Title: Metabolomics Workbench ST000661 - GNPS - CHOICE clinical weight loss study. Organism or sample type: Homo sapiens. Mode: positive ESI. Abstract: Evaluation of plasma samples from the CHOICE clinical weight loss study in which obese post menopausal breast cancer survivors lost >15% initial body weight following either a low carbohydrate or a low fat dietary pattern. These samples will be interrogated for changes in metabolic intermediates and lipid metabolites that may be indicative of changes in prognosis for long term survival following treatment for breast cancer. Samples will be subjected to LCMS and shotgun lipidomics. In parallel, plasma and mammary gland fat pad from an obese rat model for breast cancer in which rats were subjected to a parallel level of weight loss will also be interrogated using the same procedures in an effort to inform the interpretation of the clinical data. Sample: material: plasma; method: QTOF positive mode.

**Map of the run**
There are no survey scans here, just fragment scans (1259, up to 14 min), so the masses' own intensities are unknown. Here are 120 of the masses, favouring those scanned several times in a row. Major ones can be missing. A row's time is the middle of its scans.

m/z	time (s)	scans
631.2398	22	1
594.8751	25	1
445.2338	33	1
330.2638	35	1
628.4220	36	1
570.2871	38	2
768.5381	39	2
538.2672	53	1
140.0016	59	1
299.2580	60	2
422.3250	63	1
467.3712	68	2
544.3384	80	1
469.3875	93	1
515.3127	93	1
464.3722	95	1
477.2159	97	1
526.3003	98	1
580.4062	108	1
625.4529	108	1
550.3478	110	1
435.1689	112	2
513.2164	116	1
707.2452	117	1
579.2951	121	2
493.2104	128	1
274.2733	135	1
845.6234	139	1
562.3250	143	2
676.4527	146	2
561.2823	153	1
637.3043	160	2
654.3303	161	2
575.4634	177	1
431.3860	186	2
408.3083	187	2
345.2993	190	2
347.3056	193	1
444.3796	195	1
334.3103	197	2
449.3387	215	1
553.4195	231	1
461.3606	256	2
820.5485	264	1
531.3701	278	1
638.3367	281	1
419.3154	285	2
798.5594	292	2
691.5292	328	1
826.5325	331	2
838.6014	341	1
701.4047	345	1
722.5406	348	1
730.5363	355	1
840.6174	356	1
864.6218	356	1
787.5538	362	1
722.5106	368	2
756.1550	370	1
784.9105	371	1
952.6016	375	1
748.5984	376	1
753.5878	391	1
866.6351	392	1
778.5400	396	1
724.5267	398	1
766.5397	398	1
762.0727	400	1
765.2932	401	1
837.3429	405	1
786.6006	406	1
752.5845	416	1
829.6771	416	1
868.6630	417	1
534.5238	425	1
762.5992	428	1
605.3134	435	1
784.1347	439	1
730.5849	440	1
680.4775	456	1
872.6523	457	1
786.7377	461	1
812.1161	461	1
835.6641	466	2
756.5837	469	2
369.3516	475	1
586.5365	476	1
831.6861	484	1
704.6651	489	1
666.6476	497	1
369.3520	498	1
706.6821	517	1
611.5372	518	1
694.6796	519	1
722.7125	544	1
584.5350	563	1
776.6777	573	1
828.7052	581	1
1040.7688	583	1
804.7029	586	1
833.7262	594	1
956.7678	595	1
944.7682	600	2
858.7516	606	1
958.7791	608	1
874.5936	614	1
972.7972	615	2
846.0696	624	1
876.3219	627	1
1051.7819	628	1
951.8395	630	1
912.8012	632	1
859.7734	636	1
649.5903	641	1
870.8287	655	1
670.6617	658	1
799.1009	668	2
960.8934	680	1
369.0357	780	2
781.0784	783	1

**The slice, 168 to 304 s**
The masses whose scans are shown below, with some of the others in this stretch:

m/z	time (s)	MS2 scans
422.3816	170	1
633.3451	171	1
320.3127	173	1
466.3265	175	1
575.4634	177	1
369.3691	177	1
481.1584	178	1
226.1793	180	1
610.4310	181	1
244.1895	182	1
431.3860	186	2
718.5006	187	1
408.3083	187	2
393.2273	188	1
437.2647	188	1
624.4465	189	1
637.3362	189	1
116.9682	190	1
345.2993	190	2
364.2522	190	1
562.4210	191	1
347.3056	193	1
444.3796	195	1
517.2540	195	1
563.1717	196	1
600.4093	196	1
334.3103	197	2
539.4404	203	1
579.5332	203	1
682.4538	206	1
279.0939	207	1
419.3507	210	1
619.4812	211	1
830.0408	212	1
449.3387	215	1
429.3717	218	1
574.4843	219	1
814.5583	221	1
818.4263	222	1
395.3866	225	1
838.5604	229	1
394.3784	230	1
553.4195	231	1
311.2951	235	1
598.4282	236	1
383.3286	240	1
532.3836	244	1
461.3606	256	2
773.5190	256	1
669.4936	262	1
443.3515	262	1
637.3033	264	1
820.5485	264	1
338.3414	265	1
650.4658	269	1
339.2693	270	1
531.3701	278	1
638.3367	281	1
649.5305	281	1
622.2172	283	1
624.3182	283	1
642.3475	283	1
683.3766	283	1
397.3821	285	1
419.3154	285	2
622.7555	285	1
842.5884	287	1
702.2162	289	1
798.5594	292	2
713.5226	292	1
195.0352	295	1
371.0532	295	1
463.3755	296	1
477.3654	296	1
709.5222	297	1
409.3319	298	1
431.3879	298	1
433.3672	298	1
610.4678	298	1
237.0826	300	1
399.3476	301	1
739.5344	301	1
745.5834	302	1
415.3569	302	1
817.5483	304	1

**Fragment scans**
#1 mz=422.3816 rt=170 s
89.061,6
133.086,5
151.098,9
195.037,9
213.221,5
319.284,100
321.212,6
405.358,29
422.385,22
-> Ion C23H52NO5+, likely [M+NH4]+ of C23H48O5; structure open.
Peak assignments: 213.221 = C14H29O+; 319.284 = C18H39O4+ (C5H13NO lost); 405.358 = C23H49O5+ (NH3 lost); 422.385 = C23H52NO5+ precursor

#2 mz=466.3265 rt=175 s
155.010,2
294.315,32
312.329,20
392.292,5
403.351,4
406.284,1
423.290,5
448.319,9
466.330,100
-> Ion C23H49NO6P+, likely [M+H]+ of C23H48NO6P; structure open.
Peak assignments: 155.010 = C3H8O5P+; 294.315 = C20H40N+ (C3H9O6P lost); 392.292 = C20H43NO4P+ (C3H6O2 lost); 423.290 = C21H44O6P+ (C2H5N lost); 448.319 = C23H47NO5P+ (H2O lost); 466.330 = C23H49NO6P+ precursor

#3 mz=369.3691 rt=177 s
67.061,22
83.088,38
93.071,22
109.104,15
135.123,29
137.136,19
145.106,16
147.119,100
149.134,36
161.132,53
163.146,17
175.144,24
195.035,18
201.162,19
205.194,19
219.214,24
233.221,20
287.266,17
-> Low-mass fragments fit 161.132 C12H17+.

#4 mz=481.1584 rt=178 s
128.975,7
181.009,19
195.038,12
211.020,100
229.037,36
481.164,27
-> Candidate ion formulas, none certain: C17H29N4O10S+ 0.08.

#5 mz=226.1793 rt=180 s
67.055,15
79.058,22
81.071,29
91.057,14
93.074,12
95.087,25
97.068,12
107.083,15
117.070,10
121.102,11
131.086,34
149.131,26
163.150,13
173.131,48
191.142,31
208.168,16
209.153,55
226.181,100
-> Composition C13H24NO2+; not identified further. A better scan would help confirm this.

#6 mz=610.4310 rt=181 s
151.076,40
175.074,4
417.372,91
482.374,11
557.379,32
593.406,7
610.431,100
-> Ion C34H60NO8+, likely [M+NH4]+ of C34H56O8; structure open. Class: Prenol lipids.
Chance of each structure for C34H56O8 [M+NH4]+: Cc1c(OC2OC(C(=O)O)C(O)C(O)C2O)cc2c(c1C)OC(C)(CCCC(C)CCCC(C)CCCC(C)C)CC2 (in silico) (0.19); other (0.81)
Peak assignments: 151.076 = C9H11O2+; 417.372 = C28H49O2+ (C6H11NO6 lost); 482.374 = C32H50O3+•; 593.406 = C34H57O8+ (NH3 lost); 610.431 = C34H60NO8+ precursor

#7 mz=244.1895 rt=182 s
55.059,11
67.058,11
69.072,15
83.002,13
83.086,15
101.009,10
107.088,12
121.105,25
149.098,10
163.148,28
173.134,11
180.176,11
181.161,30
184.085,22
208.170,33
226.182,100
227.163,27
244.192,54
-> [M+H]+ of C13H25NO3; probably N-Undecanoylglycine, CCCCCCCCCCC(=O)NCC(=O)O or a near isomer.

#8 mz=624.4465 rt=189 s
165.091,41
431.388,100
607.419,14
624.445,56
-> Ion C35H62NO8+, likely [M+NH4]+ of C35H58O8; structure open. Class: Prenol lipids.
Chance of each structure for C35H58O8 [M+NH4]+: Cc1c(C)c2c(c(C)c1OC1OC(C(=O)O)C(O)C(O)C1O)CCC(C)(CCCC(C)CCCC(C)CCCC(C)C)O2 (in silico) (0.23); other (0.77)
Peak assignments: 165.091 = C10H13O2+; 431.388 = C29H51O2+ (C6H11NO6 lost); 607.419 = C35H59O8+ (NH3 lost); 624.445 = C35H62NO8+ precursor

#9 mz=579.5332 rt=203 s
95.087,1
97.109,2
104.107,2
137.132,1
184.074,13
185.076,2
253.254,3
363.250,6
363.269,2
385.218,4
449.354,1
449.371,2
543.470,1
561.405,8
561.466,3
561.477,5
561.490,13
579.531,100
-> Low-mass fragments fit 137.132 C10H17+, 104.107 C5H14NO+. Commonly read as 104.107 (choline), though other structures fit.

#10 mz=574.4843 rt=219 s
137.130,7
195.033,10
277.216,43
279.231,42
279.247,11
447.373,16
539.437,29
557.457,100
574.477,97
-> Candidate ion formulas, none certain: C36H64NO4+ 0.37.

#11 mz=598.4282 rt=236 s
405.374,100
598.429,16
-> Ion C33H60NO8+, likely [M+NH4]+ of C33H56O8; structure open. A better scan would help confirm this.
Chance of each structure for C33H56O8 [M+NH4]+: CCCCCCCCCCCCCCCCCCCCCc1cc(O)cc(OC2OC(C(=O)O)C(O)C(O)C2O)c1 (in silico) (0.17); other (0.83)
Peak assignments: 405.374 = C27H49O2+ (C6H11NO6 lost); 598.429 = C33H60NO8+ precursor

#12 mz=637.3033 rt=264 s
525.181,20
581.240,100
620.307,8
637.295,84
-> Candidate ion formulas, none certain: C27H50NaO15+ 0.35; C33H49O10S+ 0.08.

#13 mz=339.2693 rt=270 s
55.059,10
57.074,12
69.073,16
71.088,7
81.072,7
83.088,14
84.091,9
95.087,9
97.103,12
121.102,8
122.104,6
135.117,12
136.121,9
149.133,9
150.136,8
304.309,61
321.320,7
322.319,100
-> Low-mass fragments fit 149.133 C11H17+, 135.117 C10H15+, 121.102 C9H13+.

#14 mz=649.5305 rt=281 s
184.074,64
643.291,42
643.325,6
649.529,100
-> Tentatively the lipid SM 30:0;O2 (C35H73N2O6P, [M+H]+). A better scan would help confirm this.
Peak assignments: 184.074 = C5H15NO4P+; 649.529 = C35H74N2O6P+ precursor

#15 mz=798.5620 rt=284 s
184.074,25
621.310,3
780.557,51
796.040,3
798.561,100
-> Ion C44H81NO9P+, likely [M+H]+ of C44H80NO9P; structure open.
Peak assignments: 184.074 = C5H15NO4P+; 780.557 = C44H79NO8P+ (H2O lost); 798.561 = C44H81NO9P+ precursor

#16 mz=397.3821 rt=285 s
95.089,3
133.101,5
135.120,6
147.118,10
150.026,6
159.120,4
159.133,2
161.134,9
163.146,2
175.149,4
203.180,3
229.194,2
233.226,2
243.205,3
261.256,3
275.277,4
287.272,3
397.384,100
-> Composition C29H49+; not identified further.

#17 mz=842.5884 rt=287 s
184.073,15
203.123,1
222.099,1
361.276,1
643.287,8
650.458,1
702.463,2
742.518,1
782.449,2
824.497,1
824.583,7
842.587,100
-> Tentative composition C46H85NO10P+. Class: Glycerophospholipids.
Peak assignments: 184.073 = C5H15NO4P+; 222.099 = C8H16NO6+; 361.276 = C23H37O3+; 650.458 = C37H65NO6P+ (C9H20O4 lost); 742.518 = C44H73NO6P+; 824.583 = C46H83NO9P+ (H2O lost); 842.587 = C46H85NO10P+ precursor

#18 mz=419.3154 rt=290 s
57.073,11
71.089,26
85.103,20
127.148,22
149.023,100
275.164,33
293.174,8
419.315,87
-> [M+H]+ of C26H42O4; probably Diisononyl phthalate, CC(C)CCCCCCOC(=O)c1ccccc1C(=O)OCCCCCCC(C)C or a near isomer. Class: Benzene and substituted derivatives.
Peak assignments: 127.148 = C9H19+; 149.023 = C8H5O3+; 275.164 = C17H23O3+ (C9H20O lost); 293.174 = C17H25O4+ (C9H18 lost); 419.315 = C26H43O4+ precursor

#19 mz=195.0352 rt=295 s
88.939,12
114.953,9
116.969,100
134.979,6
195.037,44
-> Reads as inorganic or metal-containing ion.

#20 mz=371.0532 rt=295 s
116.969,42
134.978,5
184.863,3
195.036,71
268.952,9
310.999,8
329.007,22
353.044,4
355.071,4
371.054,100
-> Reads as metal adduct ion.

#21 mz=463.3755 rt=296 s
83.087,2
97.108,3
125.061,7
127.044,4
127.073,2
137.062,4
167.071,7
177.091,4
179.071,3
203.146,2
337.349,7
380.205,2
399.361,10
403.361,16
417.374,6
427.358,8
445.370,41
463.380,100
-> Ion C29H51O4+, likely [M+H]+ of C29H50O4; structure open. A better scan would help confirm this.
Chance of each structure for C29H50O4 [M+H]+: CC1=C(C)C(=O)C2(CCC(C)(O)CCCC(C)CCCC(C)CCCC(C)C)OC2(C)C1=O (0.11); Alpha-Tocospiro A, CC(=O)C1(O)C(C)=C(C)C(=O)C12CCC(C)(CCCC(C)CCCC(C)CCCC(C)C)O2 (0.10); CC1=C(CCC(C)(O)CCCC(C)CCCC(C)CCCC(C)C)C(=O)C2(C)OC2(C)C1=O (0.10); CC(=O)C12OC(C)(CCCC(C)CCCC(C)CCCC(C)C)CCC1(O)C(=O)C(C)=C2C (0.05); CC1=C2CCC(C)(CCCC(C)CCCC(C)CCCC(C)C)OC23OC3(C)C(C)(O)C1=O (0.03); other (0.61)
Peak assignments: 125.061 = C7H9O2+; 167.071 = C9H11O3+; 177.091 = C11H13O2+; 179.071 = C10H11O3+; 337.349 = C23H45O+ (C6H6O3 lost); 417.374 = C28H49O2+ (CH2O2 lost); 427.358 = C29H47O2+ (2 H2O lost); 445.370 = C29H49O3+ (H2O lost); 463.380 = C29H51O4+ precursor

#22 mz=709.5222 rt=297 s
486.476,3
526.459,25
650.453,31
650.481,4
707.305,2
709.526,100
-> Ion C38H75N2NaO6P+, likely [M+Na]+ of C38H75N2O6P; structure open.
Peak assignments: 526.459 = C33H61NNaO2+ (C5H14NO4P lost); 650.453 = C35H66NNaO6P+ (C3H9N lost); 709.526 = C38H75N2NaO6P+ precursor

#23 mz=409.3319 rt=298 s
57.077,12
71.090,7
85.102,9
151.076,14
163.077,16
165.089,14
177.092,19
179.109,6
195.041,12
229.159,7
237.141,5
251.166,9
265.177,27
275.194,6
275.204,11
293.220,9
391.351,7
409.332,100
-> Tentative composition C25H45O4+. A better scan would help confirm this.

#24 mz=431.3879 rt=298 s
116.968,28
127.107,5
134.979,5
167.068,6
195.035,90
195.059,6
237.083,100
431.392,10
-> Tentative composition C29H51O2+. Much of the strong signal is not assigned to this ion.

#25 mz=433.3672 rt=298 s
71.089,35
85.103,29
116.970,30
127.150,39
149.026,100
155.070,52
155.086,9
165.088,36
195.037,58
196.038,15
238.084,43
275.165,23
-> Tentative composition C28H49O3+. A better scan would help confirm this.

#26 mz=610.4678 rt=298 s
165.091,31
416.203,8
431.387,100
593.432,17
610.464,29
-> [M+NH4]+ of C35H60O7; a weak lead is Cc1c(C)c2c(c(C)c1OC1OC(CO)C(O)C(O)C1O)CCC(C)(CCCC(C)CCCC(C)CCCC(C)C)O2 or something close to it. Class: Prenol lipids.
Peak assignments: 165.091 = C10H13O2+; 431.387 = C29H51O2+ (C6H13NO5 lost); 610.464 = C35H64NO7+ precursor

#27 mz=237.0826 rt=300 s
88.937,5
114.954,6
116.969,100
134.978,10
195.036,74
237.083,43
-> Reads as inorganic or metal-containing ion.

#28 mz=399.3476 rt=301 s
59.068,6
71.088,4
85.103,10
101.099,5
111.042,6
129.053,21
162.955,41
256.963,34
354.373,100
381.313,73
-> Composition C24H47O4+; not identified further. A better scan would help confirm this.

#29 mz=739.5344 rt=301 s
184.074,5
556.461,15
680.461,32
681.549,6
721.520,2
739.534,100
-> Probably SM 34:2;O3, C39H77N2O7P, as [M+Na]+.
Peak assignments: 680.461 = C36H68NNaO7P+ (C3H9N lost); 739.534 = C39H77N2NaO7P+ precursor

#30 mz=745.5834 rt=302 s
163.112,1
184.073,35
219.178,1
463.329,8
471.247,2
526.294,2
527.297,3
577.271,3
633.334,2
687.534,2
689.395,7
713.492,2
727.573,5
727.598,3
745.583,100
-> Ion C41H82N2O7P+, likely [M+H]+ of C41H81N2O7P; structure open. A better scan would help confirm this.
Peak assignments: 163.112 = C11H15O+; 184.073 = C5H15NO4P+; 463.329 = C23H48N2O5P+; 687.534 = C39H76O7P+ (C2H6N2 lost); 727.573 = C41H80N2O6P+ (H2O lost); 745.583 = C41H82N2O7P+ precursor

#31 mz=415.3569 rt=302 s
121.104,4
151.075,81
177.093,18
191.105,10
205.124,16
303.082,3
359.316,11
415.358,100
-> Candidate ion formulas, none certain: C28H47O2+ 0.23.

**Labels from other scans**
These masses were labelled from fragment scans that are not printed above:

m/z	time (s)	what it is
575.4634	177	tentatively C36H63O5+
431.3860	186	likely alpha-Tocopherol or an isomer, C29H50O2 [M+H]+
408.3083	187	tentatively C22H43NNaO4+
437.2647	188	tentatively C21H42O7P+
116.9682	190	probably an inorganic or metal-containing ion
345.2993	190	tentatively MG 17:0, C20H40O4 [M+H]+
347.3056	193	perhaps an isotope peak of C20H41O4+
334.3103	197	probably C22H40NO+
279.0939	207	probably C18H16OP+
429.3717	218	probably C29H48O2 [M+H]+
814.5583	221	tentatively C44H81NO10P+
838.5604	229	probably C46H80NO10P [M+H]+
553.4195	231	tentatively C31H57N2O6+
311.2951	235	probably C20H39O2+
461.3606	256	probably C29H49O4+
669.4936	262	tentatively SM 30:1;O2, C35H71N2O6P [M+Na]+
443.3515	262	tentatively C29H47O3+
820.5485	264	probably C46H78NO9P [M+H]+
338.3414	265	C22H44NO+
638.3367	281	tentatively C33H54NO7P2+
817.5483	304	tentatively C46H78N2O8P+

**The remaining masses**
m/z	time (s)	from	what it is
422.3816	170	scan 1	probably C23H48O5 [M+NH4]+
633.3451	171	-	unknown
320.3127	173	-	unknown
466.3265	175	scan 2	probably C23H48NO6P [M+H]+
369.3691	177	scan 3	unknown
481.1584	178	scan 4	unknown
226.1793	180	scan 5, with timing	probably [M+H-H2O]+ of the molecule that gives 244.1895 (likely N-Undecanoylglycine or an isomer)
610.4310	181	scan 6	probably C34H56O8 [M+NH4]+
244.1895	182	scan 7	likely N-Undecanoylglycine or an isomer, C13H25NO3 [M+H]+
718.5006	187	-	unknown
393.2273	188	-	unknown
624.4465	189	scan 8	probably C35H58O8 [M+NH4]+
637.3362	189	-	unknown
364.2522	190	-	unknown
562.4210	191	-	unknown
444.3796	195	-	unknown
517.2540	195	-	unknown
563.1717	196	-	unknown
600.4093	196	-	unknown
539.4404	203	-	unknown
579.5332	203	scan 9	unknown
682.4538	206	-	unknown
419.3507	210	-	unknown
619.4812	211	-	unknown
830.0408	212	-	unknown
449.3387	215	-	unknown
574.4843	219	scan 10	unknown
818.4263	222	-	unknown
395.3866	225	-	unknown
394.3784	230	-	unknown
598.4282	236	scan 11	probably C33H56O8 [M+NH4]+
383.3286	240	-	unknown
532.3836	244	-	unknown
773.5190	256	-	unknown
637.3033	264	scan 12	unknown
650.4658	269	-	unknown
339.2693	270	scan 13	unknown
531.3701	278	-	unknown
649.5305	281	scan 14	tentatively SM 30:0;O2, C35H73N2O6P [M+H]+
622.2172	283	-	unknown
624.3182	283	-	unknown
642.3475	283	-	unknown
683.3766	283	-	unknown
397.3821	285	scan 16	probably C29H49+
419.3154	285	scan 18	likely Diisononyl phthalate or an isomer, C26H42O4 [M+H]+, usually a lab contaminant
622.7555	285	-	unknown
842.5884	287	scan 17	tentatively C46H85NO10P+
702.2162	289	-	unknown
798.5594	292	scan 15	probably C44H80NO9P [M+H]+
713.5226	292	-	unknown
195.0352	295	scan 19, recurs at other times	probably an inorganic or metal-containing ion (perhaps background, or a peak's tail)
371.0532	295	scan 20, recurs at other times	probably a metal adduct ion (perhaps background, or a peak's tail)
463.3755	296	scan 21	probably C29H50O4 [M+H]+
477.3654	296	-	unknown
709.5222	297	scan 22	probably C38H75N2O6P [M+Na]+
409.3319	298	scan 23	tentatively C25H45O4+
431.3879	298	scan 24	tentatively C29H51O2+ (the spectrum may be mixed)
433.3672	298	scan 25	tentatively C28H49O3+
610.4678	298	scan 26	tentatively Cc1c(C)c2c(c(C)c1OC1OC(CO)C(O)C(O)C1O)CCC(C)(CCCC(C)CCCC(C)CCCC(C)C)O2 or an isomer, C35H60O7 [M+NH4]+
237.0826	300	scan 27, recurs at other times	probably an inorganic or metal-containing ion (perhaps background, or a peak's tail)
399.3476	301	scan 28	probably C24H47O4+
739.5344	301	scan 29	likely SM 34:2;O3, C39H77N2O7P [M+Na]+
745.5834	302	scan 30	probably C41H81N2O7P [M+H]+
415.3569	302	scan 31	unknown

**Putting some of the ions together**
- At 182 s, 2 masses probably come from one molecule, likely N-Undecanoylglycine or an isomer (C13H25NO3): 244.1895 [M+H]+ and 226.1793 [M+H-H2O]+.